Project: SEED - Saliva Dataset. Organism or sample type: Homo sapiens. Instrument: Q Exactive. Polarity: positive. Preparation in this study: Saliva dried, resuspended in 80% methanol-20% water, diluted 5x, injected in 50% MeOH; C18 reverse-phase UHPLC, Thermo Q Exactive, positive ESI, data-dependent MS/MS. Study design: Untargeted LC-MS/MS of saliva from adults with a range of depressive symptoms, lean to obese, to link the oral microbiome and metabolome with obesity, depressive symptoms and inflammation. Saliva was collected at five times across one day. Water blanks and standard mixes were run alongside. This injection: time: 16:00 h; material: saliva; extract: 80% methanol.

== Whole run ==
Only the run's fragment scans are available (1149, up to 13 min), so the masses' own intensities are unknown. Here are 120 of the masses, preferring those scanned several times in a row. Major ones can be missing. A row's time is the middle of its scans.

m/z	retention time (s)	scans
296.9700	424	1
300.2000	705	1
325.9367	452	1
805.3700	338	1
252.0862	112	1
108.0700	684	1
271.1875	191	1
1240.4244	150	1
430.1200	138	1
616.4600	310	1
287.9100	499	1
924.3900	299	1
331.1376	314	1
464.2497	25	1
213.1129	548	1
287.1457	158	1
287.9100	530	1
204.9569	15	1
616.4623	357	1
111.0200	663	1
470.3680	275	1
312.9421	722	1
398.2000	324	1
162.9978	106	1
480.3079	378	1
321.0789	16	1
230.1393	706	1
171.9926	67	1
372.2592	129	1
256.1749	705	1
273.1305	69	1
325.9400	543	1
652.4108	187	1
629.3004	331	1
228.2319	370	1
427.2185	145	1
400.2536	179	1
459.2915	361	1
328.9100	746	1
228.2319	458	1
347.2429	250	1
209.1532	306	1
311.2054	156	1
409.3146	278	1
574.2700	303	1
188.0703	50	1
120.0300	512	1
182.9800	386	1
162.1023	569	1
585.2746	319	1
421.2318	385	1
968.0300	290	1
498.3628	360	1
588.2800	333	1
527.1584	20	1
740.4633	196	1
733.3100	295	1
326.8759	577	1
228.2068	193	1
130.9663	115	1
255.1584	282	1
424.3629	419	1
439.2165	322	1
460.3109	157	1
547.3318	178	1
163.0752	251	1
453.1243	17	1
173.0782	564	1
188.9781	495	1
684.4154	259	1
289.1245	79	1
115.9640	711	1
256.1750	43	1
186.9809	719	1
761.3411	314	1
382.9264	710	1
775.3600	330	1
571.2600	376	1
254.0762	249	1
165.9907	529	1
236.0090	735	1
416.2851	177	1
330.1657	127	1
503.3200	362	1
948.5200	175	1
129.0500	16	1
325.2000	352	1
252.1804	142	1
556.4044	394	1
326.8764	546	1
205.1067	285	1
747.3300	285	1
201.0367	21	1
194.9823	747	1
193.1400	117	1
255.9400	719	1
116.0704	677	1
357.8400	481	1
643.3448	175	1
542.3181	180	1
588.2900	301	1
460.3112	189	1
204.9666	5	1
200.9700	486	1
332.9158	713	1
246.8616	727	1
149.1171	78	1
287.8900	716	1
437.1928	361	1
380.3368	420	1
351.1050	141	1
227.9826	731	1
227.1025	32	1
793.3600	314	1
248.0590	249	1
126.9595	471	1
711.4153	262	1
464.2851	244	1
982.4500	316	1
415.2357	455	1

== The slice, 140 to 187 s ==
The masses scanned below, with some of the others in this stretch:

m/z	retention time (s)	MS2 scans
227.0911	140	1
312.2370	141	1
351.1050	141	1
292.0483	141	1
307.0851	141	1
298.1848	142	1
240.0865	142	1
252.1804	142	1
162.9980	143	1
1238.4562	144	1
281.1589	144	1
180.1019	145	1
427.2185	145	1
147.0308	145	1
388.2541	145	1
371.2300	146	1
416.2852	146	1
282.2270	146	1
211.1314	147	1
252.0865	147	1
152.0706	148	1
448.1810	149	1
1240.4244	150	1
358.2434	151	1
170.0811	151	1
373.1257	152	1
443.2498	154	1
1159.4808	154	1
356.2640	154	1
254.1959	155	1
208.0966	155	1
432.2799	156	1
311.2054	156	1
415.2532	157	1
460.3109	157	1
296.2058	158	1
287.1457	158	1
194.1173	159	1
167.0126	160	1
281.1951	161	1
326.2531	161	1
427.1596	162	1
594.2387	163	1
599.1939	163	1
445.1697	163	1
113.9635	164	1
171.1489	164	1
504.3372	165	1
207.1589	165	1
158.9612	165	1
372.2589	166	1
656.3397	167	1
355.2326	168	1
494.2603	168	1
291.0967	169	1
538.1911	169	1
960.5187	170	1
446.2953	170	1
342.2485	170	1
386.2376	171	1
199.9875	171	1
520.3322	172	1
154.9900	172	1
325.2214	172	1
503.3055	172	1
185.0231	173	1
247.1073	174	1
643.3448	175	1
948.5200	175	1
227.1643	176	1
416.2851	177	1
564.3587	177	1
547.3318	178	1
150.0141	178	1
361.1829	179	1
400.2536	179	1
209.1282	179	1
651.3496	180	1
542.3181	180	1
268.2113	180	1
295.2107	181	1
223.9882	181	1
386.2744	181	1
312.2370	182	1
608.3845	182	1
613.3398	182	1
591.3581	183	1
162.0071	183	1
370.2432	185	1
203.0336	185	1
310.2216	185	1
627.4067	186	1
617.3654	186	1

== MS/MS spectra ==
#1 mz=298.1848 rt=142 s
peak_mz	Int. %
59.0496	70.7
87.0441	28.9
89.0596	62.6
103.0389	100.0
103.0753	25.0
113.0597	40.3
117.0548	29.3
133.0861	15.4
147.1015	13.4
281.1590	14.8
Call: Ion C12H28NO7+, likely [M+NH4]+ of C12H24O7; structure open. (p = 0.98). Class: Carboxylic acids and derivatives.
Candidates for C12H24O7 [M+NH4]+, with the chance of each:
0.25 COCCOCCOCCOCCOCC(=O)OC
0.07 COCCOCCOCCOCC(=O)OCCOC (in silico)
0.68 something else
Annotated peaks:
m/z 281.1590 C12H25O7+ (loss of NH3)
m/z 147.1015 C7H15O3+
m/z 133.0861 C6H13O3+
m/z 117.0548 C5H9O3+
m/z 113.0597 C6H9O2+
m/z 103.0753 C5H11O2+
m/z 103.0389 C4H7O3+
m/z 89.0596 C4H9O2+
m/z 87.0441 C4H7O2+
m/z 59.0496 C3H7O+

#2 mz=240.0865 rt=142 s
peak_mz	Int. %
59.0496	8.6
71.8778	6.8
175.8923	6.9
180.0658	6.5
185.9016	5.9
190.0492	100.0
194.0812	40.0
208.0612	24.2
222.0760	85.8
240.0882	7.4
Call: Ion C11H14NO5+, likely [M+H]+ of C11H13NO5; structure open. (p = 0.95).
Candidates for C11H13NO5 [M+H]+, with the chance of each:
0.28 monocillinol B, C=C1OC2C=C(C(=O)OC)CC(O)C2NC1=O
0.72 something else
Annotated peaks:
m/z 240.0882 C11H14NO5+ precursor
m/z 222.0760 C11H12NO4+ (loss of H2O)
m/z 208.0612 C10H10NO4+ (loss of CH4O)
m/z 194.0812 C10H12NO3+ (loss of CH2O2)
m/z 190.0492 C10H8NO3+
m/z 180.0658 C9H10NO3+ (loss of C2H4O2)
m/z 59.0496 C3H7O+

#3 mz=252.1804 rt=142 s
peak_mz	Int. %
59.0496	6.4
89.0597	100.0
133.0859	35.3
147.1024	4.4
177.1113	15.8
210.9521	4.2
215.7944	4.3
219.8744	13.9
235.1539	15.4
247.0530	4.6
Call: Tentatively 2-methyl-1,4,7,10,13-pentaoxacyclopentadecane, CC1COCCOCCOCCOCCO1 or a related isomer (C11H22O5, [M+NH4]+). (p = 0.50).
Candidates for C11H22O5 [M+NH4]+, with the chance of each:
0.34 2-methyl-1,4,7,10,13-pentaoxacyclopentadecane, CC1COCCOCCOCCOCCO1
0.66 something else
Annotated peaks:
m/z 235.1539 C11H23O5+ (loss of NH3)
m/z 177.1113 C8H17O4+ (loss of C3H9NO)
m/z 147.1024 C7H15O3+
m/z 133.0859 C6H13O3+
m/z 89.0597 C4H9O2+
m/z 59.0496 C3H7O+

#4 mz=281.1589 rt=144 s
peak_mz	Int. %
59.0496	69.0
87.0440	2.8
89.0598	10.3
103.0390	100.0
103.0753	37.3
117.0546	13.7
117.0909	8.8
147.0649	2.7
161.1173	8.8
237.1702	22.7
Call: Appears at about the same time as scan 1, and together they fit one molecule, C12H24O7, as [M+NH4]+ there and [M+H]+ here. So this ion is probably C12H25O7+.
Candidates for C12H24O7 [M+H]+, with the chance of each:
0.21 COCCOCCOCCOCCOCC(=O)OC
0.06 COCCOCCOCCOCC(=O)OCCOC (in silico)
0.73 something else
Annotated peaks:
m/z 237.1702 C11H25O5+ (loss of CO2)
m/z 161.1173 C8H17O3+
m/z 117.0909 C6H13O2+
m/z 117.0546 C5H9O3+
m/z 103.0753 C5H11O2+
m/z 103.0390 C4H7O3+
m/z 89.0598 C4H9O2+
m/z 59.0496 C3H7O+

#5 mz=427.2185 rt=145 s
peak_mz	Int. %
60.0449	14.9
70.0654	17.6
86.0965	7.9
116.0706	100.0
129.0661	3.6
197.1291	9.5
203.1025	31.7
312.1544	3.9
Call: Ion C19H31N4O7+, likely [M+H]+ of C19H30N4O7; structure open. (p = 0.98). Class: Polypeptides.
Annotated peaks:
m/z 203.1025 C8H15N2O4+
m/z 197.1291 C10H17N2O2+
m/z 116.0706 C5H10NO2+
m/z 86.0965 C5H12N+
m/z 70.0654 C4H8N+
m/z 60.0449 C2H6NO+

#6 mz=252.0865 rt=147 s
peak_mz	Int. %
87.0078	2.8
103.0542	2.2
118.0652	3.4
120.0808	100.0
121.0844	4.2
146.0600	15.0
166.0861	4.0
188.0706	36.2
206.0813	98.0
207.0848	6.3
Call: [M+H]+ of C12H13NO5, probably n-carboxyacetyl-d-phenylalanine, O=C(O)CC(=O)NC(Cc1ccccc1)C(=O)O. (p = 0.75). Class: Carboxylic acids and derivatives.
Candidates for C12H13NO5 [M+H]+, with the chance of each:
0.75 n-carboxyacetyl-d-phenylalanine, O=C(O)CC(=O)NC(Cc1ccccc1)C(=O)O
0.25 something else
Annotated peaks:
m/z 206.0813 C11H12NO3+ (loss of CH2O2)
m/z 188.0706 C11H10NO2+ (loss of CH2O2 + H2O)
m/z 166.0861 C9H12NO2+ (loss of C3H2O3)
m/z 146.0600 C9H8NO+
m/z 120.0808 C8H10N+ phenylalanine immonium

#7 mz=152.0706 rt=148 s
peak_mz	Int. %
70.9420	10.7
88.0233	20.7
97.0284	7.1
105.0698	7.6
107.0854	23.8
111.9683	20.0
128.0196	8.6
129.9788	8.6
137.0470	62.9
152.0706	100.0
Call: Ion C8H10NO2+, likely [M+H]+ of C8H9NO2; structure open.

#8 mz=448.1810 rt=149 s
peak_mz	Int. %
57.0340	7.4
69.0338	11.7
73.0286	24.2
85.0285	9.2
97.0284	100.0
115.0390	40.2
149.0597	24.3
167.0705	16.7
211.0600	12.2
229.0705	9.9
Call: Ion C19H30NO11+, likely [M+NH4]+ of C19H26O11; structure open. (p = 0.99).
Annotated peaks:
m/z 229.0705 C10H13O6+
m/z 211.0600 C10H11O5+
m/z 167.0705 C9H11O3+
m/z 149.0597 C9H9O2+
m/z 115.0390 C5H7O3+
m/z 97.0284 C5H5O2+
m/z 85.0285 C4H5O2+
m/z 73.0286 C3H5O2+
m/z 69.0338 C4H5O+
m/z 57.0340 C3H5O+

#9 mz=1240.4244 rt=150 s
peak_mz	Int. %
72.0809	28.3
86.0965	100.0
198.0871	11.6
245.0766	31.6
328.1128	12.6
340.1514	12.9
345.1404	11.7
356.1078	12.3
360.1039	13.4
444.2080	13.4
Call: Fragments with one fitting formula: 86.0965 C5H12N+, 72.0809 C4H10N+.

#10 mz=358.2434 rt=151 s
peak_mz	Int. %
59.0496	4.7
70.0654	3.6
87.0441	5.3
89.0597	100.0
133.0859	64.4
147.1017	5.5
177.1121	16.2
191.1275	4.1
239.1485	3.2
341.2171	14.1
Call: Ion C15H36NO8+, likely [M+NH4]+ of C15H32O8; structure open. (p = 1.00). Class: Organooxygen compounds.
Annotated peaks:
m/z 341.2171 C15H33O8+ (loss of NH3)
m/z 191.1275 C9H19O4+
m/z 177.1121 C8H17O4+
m/z 147.1017 C7H15O3+
m/z 133.0859 C6H13O3+
m/z 89.0597 C4H9O2+
m/z 87.0441 C4H7O2+
m/z 59.0496 C3H7O+

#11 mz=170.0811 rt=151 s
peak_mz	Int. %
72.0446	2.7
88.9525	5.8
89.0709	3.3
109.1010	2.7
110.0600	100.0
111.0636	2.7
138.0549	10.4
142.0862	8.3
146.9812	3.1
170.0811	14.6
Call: Composition C8H12NO3+; not identified further. (p = 1.00).
Annotated peaks:
m/z 170.0811 C8H12NO3+ precursor
m/z 142.0862 C7H12NO2+ (loss of CO)
m/z 138.0549 C7H8NO2+ (loss of CH4O)
m/z 110.0600 C6H8NO+ (loss of C2H4O2)

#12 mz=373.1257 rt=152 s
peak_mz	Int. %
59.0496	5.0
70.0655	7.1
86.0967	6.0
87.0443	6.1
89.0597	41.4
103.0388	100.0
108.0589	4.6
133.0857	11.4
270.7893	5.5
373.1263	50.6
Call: Fragments with one fitting formula: 133.0857 C6H13O3+, 103.0388 C4H7O3+, 89.0597 C4H9O2+, 87.0443 C4H7O2+, 86.0967 C5H12N+, 70.0655 C4H8N+, 59.0496 C3H7O+.

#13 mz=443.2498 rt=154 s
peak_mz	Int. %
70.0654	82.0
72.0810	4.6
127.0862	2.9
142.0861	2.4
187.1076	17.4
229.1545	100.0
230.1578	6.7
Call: Ion C20H35N4O7+, likely [M+H]+ of C20H34N4O7; structure open. (p = 1.00).
Candidates for C20H34N4O7 [M+H]+, with the chance of each:
0.07 CC(C)CC(NC(=O)C1CCCN1C(=O)C(NC(=O)C(N)CC(=O)O)C(C)C)C(=O)O (in silico)
0.04 CCC(C)C(NC(=O)C1CCCN1C(=O)C(NC(=O)C(N)CC(=O)O)C(C)C)C(=O)O (in silico)
0.89 something else
Annotated peaks:
m/z 229.1545 C11H21N2O3+
m/z 187.1076 C8H15N2O3+
m/z 72.0810 C4H10N+
m/z 70.0654 C4H8N+

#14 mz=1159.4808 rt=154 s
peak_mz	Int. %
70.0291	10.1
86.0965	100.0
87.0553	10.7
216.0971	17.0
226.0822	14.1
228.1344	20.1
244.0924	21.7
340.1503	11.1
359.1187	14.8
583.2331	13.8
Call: Fragments with one fitting formula: 87.0553 C3H7N2O+, 86.0965 C5H12N+, 70.0291 C3H4NO+.

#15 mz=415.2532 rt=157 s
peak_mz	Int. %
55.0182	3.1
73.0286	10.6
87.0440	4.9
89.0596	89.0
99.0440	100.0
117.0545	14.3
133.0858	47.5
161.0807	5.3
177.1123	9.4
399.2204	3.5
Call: [M+H]+ of C18H38O10, probably Nonaethylene glycol, OCCOCCOCCOCCOCCOCCOCCOCCOCCO. (p = 0.75).
Candidates for C18H38O10 [M+H]+, with the chance of each:
0.75 Nonaethylene glycol, OCCOCCOCCOCCOCCOCCOCCOCCOCCO
0.25 something else
Annotated peaks:
m/z 177.1123 C8H17O4+
m/z 161.0807 C7H13O4+
m/z 133.0858 C6H13O3+
m/z 117.0545 C5H9O3+
m/z 99.0440 C5H7O2+
m/z 89.0596 C4H9O2+
m/z 87.0440 C4H7O2+
m/z 73.0286 C3H5O2+

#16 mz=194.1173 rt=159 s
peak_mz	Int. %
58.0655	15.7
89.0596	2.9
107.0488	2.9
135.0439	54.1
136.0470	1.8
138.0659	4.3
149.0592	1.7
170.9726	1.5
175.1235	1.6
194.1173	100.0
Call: [M]+ of C11H16NO2; best candidate, uncertain: (4-carboxyphenyl)methyl-trimethylazanium, C[N+](C)(C)Cc1ccc(C(=O)O)cc1. (p = 0.56).
Candidates for C11H16NO2 [M]+, with the chance of each:
0.56 (4-carboxyphenyl)methyl-trimethylazanium, C[N+](C)(C)Cc1ccc(C(=O)O)cc1
0.06 (3-carboxyphenyl)methyl-trimethylazanium, C[N+](C)(C)Cc1cccc(C(=O)O)c1
0.38 something else
Annotated peaks:
m/z 194.1173 C11H16NO2+ precursor
m/z 135.0439 C8H7O2+ (loss of C3H9N)
m/z 107.0488 C7H7O+ (loss of C4H9NO)
m/z 58.0655 C3H8N+

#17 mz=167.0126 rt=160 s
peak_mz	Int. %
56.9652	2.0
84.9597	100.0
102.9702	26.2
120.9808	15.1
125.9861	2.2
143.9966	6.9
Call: Reads as inorganic or metal-containing ion. (p = 0.80)

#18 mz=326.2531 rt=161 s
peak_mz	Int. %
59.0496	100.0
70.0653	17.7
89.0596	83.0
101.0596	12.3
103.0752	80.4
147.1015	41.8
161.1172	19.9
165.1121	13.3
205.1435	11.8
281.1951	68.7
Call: Tentative composition C15H36NO6+. (p = 0.62).
Annotated peaks:
m/z 281.1951 C13H29O6+ (loss of C2H7N)
m/z 165.1121 C7H17O4+
m/z 161.1172 C8H17O3+
m/z 147.1015 C7H15O3+
m/z 103.0752 C5H11O2+
m/z 101.0596 C5H9O2+
m/z 89.0596 C4H9O2+
m/z 59.0496 C3H7O+

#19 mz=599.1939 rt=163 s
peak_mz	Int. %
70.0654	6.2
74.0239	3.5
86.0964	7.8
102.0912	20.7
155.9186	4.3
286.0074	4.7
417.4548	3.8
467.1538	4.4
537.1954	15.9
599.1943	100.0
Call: Fragments with one fitting formula: 102.0912 C5H12NO+, 86.0964 C5H12N+, 74.0239 C2H4NO2+, 70.0654 C4H8N+.

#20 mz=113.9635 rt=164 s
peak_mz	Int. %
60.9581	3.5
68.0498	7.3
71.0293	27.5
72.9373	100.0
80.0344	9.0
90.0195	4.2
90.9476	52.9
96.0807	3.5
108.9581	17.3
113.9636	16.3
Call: Reads as iron adduct ion (FeC2H4NO+). (p = 0.97)

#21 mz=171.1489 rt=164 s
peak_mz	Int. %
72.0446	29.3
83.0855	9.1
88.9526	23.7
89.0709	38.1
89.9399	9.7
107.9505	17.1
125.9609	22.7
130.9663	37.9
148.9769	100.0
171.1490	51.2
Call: Tentative composition C9H19N2O+. Some main peaks are unassigned, so the spectrum may be mixed.

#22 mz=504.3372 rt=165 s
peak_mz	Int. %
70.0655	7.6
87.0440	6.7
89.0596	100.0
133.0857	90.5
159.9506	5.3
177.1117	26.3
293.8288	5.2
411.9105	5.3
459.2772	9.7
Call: [M+NH4]+ of C22H46O11; best candidate, uncertain: CCOCCOCCOCCOCCOCCOCCOCCOCCOCCOCCO. (p = 0.63). Class: Organooxygen compounds.
Candidates for C22H46O11 [M+NH4]+, with the chance of each:
0.63 CCOCCOCCOCCOCCOCCOCCOCCOCCOCCOCCO
0.03 OCCOCCOCCOCCOCCCCOCCOCCOCCOCCOCCO
0.34 something else
Annotated peaks:
m/z 177.1117 C8H17O4+
m/z 133.0857 C6H13O3+
m/z 89.0596 C4H9O2+
m/z 87.0440 C4H7O2+

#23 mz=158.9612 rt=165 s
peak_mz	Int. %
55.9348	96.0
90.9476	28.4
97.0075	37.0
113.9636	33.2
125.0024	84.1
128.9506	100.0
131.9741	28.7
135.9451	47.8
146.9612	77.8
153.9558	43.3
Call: Reads as inorganic or metal-containing ion. (p = 0.80)

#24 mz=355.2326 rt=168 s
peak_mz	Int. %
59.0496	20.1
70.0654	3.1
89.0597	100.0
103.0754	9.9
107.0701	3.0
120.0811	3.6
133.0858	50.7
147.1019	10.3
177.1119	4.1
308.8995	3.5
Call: Ion C16H35O8+, likely [M+H]+ of C16H34O8; structure open. (p = 0.99). Class: Organooxygen compounds.
Candidates for C16H34O8 [M+H]+, with the chance of each:
0.23 COCCOCCOCCOCCOCCOCCOCCOC
0.05 COCCOCCOCCOCCOCCOCCOCCCO
0.72 something else
Annotated peaks:
m/z 177.1119 C8H17O4+
m/z 147.1019 C7H15O3+
m/z 133.0858 C6H13O3+
m/z 103.0754 C5H11O2+
m/z 89.0597 C4H9O2+
m/z 59.0496 C3H7O+

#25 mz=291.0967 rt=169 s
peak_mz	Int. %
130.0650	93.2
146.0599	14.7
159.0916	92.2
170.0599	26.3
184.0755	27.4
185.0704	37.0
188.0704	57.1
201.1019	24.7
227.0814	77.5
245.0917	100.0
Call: [M+H]+ of C14H14N2O5; best candidate, uncertain: Malonyltryptophan, O=C(O)CC(=O)NC(Cc1c[nH]c2ccccc12)C(=O)O. (p = 0.68). Class: Carboxylic acids and derivatives.
Candidates for C14H14N2O5 [M+H]+, with the chance of each:
0.68 Malonyltryptophan, O=C(O)CC(=O)NC(Cc1c[nH]c2ccccc12)C(=O)O
0.32 something else
Annotated peaks:
m/z 245.0917 C13H13N2O3+ (loss of CH2O2)
m/z 227.0814 C13H11N2O2+ (loss of CH2O2 + H2O)
m/z 201.1019 C12H13N2O+ (loss of C2H2O4)
m/z 188.0704 C11H10NO2+
m/z 185.0704 C11H9N2O+
m/z 184.0755 C12H10NO+
m/z 170.0599 C11H8NO+
m/z 159.0916 C10H11N2+
m/z 146.0599 C9H8NO+
m/z 130.0650 C9H8N+

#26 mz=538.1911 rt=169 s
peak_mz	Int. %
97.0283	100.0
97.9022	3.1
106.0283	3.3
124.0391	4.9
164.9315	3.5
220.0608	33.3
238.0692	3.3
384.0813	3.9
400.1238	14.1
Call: Tentatively O=C(OCC1(O)COC(OC2C(Oc3ccc(CCO)cc3)OC(CO)C(O)C2O)C1O)c1cccnc1 or a related isomer (C25H31NO12, [M+H]+). (p = 0.54). Class: Organooxygen compounds.
Annotated peaks:
m/z 400.1238 C17H22NO10+
m/z 220.0608 C11H10NO4+
m/z 124.0391 C6H6NO2+
m/z 97.0283 C5H5O2+

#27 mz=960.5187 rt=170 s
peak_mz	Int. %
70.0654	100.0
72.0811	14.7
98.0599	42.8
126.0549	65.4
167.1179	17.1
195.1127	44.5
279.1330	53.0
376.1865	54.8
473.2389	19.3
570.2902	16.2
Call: Tentative composition C49H70N9O11+. (p = 0.58).
Annotated peaks:
m/z 376.1865 C19H26N3O5+
m/z 279.1330 C14H19N2O4+
m/z 195.1127 C10H15N2O2+
m/z 167.1179 C9H15N2O+
m/z 126.0549 C6H8NO2+
m/z 98.0599 C5H8NO+
m/z 72.0811 C4H10N+
m/z 70.0654 C4H8N+

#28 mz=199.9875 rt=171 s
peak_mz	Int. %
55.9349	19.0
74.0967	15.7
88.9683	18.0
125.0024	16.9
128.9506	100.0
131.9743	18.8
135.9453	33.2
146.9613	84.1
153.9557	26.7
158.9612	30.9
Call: Reads as inorganic or metal-containing ion. (p = 0.80)

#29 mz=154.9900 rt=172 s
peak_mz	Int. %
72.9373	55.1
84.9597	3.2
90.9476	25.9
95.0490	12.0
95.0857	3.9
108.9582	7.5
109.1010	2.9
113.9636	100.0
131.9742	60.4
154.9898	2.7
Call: Reads as inorganic or metal-containing ion. (p = 0.80)

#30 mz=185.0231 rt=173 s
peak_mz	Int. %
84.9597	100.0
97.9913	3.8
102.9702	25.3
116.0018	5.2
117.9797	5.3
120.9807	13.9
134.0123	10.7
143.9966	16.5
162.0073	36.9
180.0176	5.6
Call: Reads as calcium adduct ion (CaC5H9N2O3+). (p = 0.93)

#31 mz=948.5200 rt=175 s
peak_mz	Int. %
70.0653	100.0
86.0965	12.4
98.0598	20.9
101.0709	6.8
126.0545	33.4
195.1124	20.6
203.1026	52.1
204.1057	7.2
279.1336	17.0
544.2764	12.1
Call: Fragments with one fitting formula: 126.0545 C6H8NO2+, 101.0709 C4H9N2O+, 98.0598 C5H8NO+, 86.0965 C5H12N+, 70.0653 C4H8N+.

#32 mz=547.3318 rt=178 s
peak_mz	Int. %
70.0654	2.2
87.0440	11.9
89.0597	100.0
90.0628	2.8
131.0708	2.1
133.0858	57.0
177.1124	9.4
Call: [M+H]+ of C24H50O13, probably dodecaethylene glycol, OCCOCCOCCOCCOCCOCCOCCOCCOCCOCCOCCOCCO. (p = 0.84). Class: Organooxygen compounds.
Candidates for C24H50O13 [M+H]+, with the chance of each:
0.84 dodecaethylene glycol, OCCOCCOCCOCCOCCOCCOCCOCCOCCOCCOCCOCCO
0.16 something else
Annotated peaks:
m/z 177.1124 C8H17O4+
m/z 133.0858 C6H13O3+
m/z 89.0597 C4H9O2+
m/z 87.0440 C4H7O2+

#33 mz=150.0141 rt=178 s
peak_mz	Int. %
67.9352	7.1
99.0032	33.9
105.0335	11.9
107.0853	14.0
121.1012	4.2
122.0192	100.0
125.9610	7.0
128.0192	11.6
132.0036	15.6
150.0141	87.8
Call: Neutral losses: H2O to 132.0036, CO to 122.0192.

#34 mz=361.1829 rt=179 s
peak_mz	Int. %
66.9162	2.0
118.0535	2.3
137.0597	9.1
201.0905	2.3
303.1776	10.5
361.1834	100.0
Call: Tentative composition C15H30NaO8+. (p = 0.51).
Annotated peaks:
m/z 361.1834 C15H30NaO8+ precursor
m/z 303.1776 C13H28NaO6+ (loss of C2H2O2)
m/z 137.0597 C8H9O2+

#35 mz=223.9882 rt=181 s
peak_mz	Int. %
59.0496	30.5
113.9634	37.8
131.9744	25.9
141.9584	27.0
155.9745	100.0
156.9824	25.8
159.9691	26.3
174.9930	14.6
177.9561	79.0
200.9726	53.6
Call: Reads as inorganic or metal-containing ion. (p = 0.80)

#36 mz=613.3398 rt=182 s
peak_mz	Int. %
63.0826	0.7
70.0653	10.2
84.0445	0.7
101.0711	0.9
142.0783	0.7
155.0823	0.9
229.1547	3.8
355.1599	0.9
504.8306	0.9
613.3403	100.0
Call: Fragments with one fitting formula: 101.0711 C4H9N2O+, 84.0445 C4H6NO+, 70.0653 C4H8N+.

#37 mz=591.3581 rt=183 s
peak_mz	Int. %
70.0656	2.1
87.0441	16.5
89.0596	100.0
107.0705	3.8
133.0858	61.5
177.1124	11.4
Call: Neutral formula C26H54O14 ([M+H]+); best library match HO-PEG13-OH, SMILES C(COCCOCCOCCOCCOCCOCCO)OCCOCCOCCOCCOCCOCCO.
Annotated peaks:
m/z 177.1124 C8H17O4+
m/z 133.0858 C6H13O3+
m/z 89.0596 C4H9O2+
m/z 87.0441 C4H7O2+

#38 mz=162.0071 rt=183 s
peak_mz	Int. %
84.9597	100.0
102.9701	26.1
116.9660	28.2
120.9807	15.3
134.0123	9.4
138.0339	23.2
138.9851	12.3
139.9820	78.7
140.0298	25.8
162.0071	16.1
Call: Reads as inorganic or metal-containing ion. (p = 0.80)

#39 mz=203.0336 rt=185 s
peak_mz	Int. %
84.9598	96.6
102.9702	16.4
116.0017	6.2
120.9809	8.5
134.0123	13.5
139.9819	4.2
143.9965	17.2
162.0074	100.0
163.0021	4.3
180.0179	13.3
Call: Reads as calcium adduct ion (CaC5H11N2O4+). (p = 0.66)

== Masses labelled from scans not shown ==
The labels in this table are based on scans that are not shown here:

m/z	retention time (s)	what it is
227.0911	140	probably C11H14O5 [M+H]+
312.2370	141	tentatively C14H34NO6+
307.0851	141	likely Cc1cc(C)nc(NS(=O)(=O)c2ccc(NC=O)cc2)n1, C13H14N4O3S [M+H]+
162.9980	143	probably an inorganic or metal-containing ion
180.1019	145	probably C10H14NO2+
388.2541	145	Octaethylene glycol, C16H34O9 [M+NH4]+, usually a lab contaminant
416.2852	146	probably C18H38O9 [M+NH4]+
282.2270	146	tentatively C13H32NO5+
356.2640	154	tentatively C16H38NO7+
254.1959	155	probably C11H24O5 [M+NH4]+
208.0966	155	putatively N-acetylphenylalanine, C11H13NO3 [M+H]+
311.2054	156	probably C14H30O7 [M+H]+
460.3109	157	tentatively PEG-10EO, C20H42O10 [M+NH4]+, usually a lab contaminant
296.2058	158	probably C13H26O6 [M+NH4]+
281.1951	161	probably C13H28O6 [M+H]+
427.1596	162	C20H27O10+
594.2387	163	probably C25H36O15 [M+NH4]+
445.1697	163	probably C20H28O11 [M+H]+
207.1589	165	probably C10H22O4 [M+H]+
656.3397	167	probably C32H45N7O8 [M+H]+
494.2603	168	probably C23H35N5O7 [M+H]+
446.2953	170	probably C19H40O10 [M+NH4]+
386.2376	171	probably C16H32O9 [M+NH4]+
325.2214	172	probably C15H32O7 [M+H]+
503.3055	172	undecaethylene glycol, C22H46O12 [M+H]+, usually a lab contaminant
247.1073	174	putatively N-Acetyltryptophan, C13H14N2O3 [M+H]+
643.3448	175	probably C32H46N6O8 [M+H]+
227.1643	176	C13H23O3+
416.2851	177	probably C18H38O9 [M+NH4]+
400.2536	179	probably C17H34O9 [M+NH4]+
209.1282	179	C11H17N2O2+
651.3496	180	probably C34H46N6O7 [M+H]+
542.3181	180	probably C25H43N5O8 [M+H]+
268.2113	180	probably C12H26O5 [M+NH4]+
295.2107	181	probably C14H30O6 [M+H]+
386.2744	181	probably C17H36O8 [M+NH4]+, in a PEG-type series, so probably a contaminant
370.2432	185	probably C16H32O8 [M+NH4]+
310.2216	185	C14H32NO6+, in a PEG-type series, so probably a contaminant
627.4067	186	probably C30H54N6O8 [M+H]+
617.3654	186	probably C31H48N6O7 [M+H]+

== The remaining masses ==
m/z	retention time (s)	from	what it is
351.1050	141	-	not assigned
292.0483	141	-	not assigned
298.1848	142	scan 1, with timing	probably [M+NH4]+ of the molecule that gives 281.1589 (C12H24O7)
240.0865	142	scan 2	probably C11H13NO5 [M+H]+
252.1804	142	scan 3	tentatively 2-methyl-1,4,7,10,13-pentaoxacyclopentadecane or an isomer, C11H22O5 [M+NH4]+
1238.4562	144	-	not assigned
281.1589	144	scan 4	probably C12H24O7 [M+H]+
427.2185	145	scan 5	probably C19H30N4O7 [M+H]+
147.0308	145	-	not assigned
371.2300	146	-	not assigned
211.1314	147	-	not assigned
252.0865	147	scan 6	likely n-carboxyacetyl-d-phenylalanine, C12H13NO5 [M+H]+
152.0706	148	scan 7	probably C8H9NO2 [M+H]+
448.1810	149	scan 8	probably C19H26O11 [M+NH4]+
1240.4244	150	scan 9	not assigned
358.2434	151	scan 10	probably C15H32O8 [M+NH4]+
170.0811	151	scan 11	C8H12NO3+
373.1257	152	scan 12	not assigned
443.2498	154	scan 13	probably C20H34N4O7 [M+H]+
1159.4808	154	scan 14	not assigned
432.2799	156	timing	probably [M+NH4]+ of the molecule that gives 415.2532 (likely Nonaethylene glycol), usually a lab contaminant
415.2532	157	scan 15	likely Nonaethylene glycol, C18H38O10 [M+H]+, usually a lab contaminant
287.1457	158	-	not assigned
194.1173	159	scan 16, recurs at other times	tentatively (4-carboxyphenyl)methyl-trimethylazanium, C11H16NO2 [M]+, usually a lab contaminant (perhaps background, or a peak's tail)
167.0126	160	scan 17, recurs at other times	probably an inorganic or metal-containing ion (perhaps background, or a peak's tail)
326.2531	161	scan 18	tentatively C15H36NO6+
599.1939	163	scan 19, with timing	probably [M+Na]+ of the molecule that gives 594.2387 (C25H36O15)
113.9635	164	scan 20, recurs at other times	probably an iron adduct ion (perhaps background, or a peak's tail)
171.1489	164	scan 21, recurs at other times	tentatively C9H19N2O+ (the spectrum may be mixed) (perhaps background, or a peak's tail)
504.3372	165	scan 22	tentatively CCOCCOCCOCCOCCOCCOCCOCCOCCOCCOCCO, C22H46O11 [M+NH4]+, usually a lab contaminant
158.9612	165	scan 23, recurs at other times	probably an inorganic or metal-containing ion (perhaps background, or a peak's tail)
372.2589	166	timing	probably [M+NH4]+ of the molecule that gives 355.2326 (C16H34O8)
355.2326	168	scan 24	probably C16H34O8 [M+H]+
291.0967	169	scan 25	tentatively Malonyltryptophan, C14H14N2O5 [M+H]+
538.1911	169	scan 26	tentatively O=C(OCC1(O)COC(OC2C(Oc3ccc(CCO)cc3)OC(CO)C(O)C2O)C1O)c1cccnc1 or an isomer, C25H31NO12 [M+H]+
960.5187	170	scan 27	tentatively C49H70N9O11+
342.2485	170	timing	probably [M+NH4]+ of the molecule that gives 325.2214 (C15H32O7)
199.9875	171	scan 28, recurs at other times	probably an inorganic or metal-containing ion (perhaps background, or a peak's tail)
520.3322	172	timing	probably [M+NH4]+ of the molecule that gives 503.3055 (undecaethylene glycol), usually a lab contaminant
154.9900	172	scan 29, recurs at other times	probably an inorganic or metal-containing ion (perhaps background, or a peak's tail)
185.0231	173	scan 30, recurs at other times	probably a calcium adduct ion (perhaps background, or a peak's tail)
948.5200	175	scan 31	not assigned
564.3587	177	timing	probably [M+NH4]+ of the molecule that gives 547.3318 (likely dodecaethylene glycol), usually a lab contaminant
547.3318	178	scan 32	likely dodecaethylene glycol, C24H50O13 [M+H]+, usually a lab contaminant
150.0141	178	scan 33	not assigned
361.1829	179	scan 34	tentatively C15H30NaO8+
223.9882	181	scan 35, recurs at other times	probably an inorganic or metal-containing ion (perhaps background, or a peak's tail)
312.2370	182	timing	probably [M+NH4]+ of the molecule that gives 295.2107 (C14H30O6)
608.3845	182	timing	probably [M+NH4]+ of the molecule that gives 591.3581 (putatively HO-PEG13-OH), usually a lab contaminant
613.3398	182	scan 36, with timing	probably [M+Na]+ of the molecule that gives 591.3581 (putatively HO-PEG13-OH), usually a lab contaminant
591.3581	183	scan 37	putatively HO-PEG13-OH, C26H54O14 [M+H]+, usually a lab contaminant
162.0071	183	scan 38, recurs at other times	probably an inorganic or metal-containing ion (perhaps background, or a peak's tail)
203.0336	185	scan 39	probably a calcium adduct ion

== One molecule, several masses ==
- At 144 s, 2 masses probably come from one molecule, C12H24O7: 281.1589 [M+H]+ and 298.1848 [M+NH4]+.
- At 157 s, 2 masses probably come from one molecule, likely Nonaethylene glycol (C18H38O10), usually a lab contaminant: 415.2532 [M+H]+ and 432.2799 [M+NH4]+.
- At 163 s, 2 masses probably come from one molecule, C25H36O15: 594.2387 [M+NH4]+ and 599.1939 [M+Na]+.
- At 168 s, 2 masses probably come from one molecule, C16H34O8: 355.2326 [M+H]+ and 372.2589 [M+NH4]+.
- At 172 s, 2 masses probably come from one molecule, C15H32O7: 325.2214 [M+H]+ and 342.2485 [M+NH4]+.
- At 172 s, 2 masses probably come from one molecule, undecaethylene glycol (C22H46O12), usually a lab contaminant: 503.3055 [M+H]+ and 520.3322 [M+NH4]+.
- At 178 s, 2 masses probably come from one molecule, likely dodecaethylene glycol (C24H50O13), usually a lab contaminant: 547.3318 [M+H]+ and 564.3587 [M+NH4]+.
- At 181 s, 2 masses probably come from one molecule, C14H30O6: 295.2107 [M+H]+ and 312.2370 [M+NH4]+.
- At 183 s, 3 masses probably come from one molecule, putatively HO-PEG13-OH (C26H54O14), usually a lab contaminant: 591.3581 [M+H]+, 613.3398 [M+Na]+ and 608.3845 [M+NH4]+.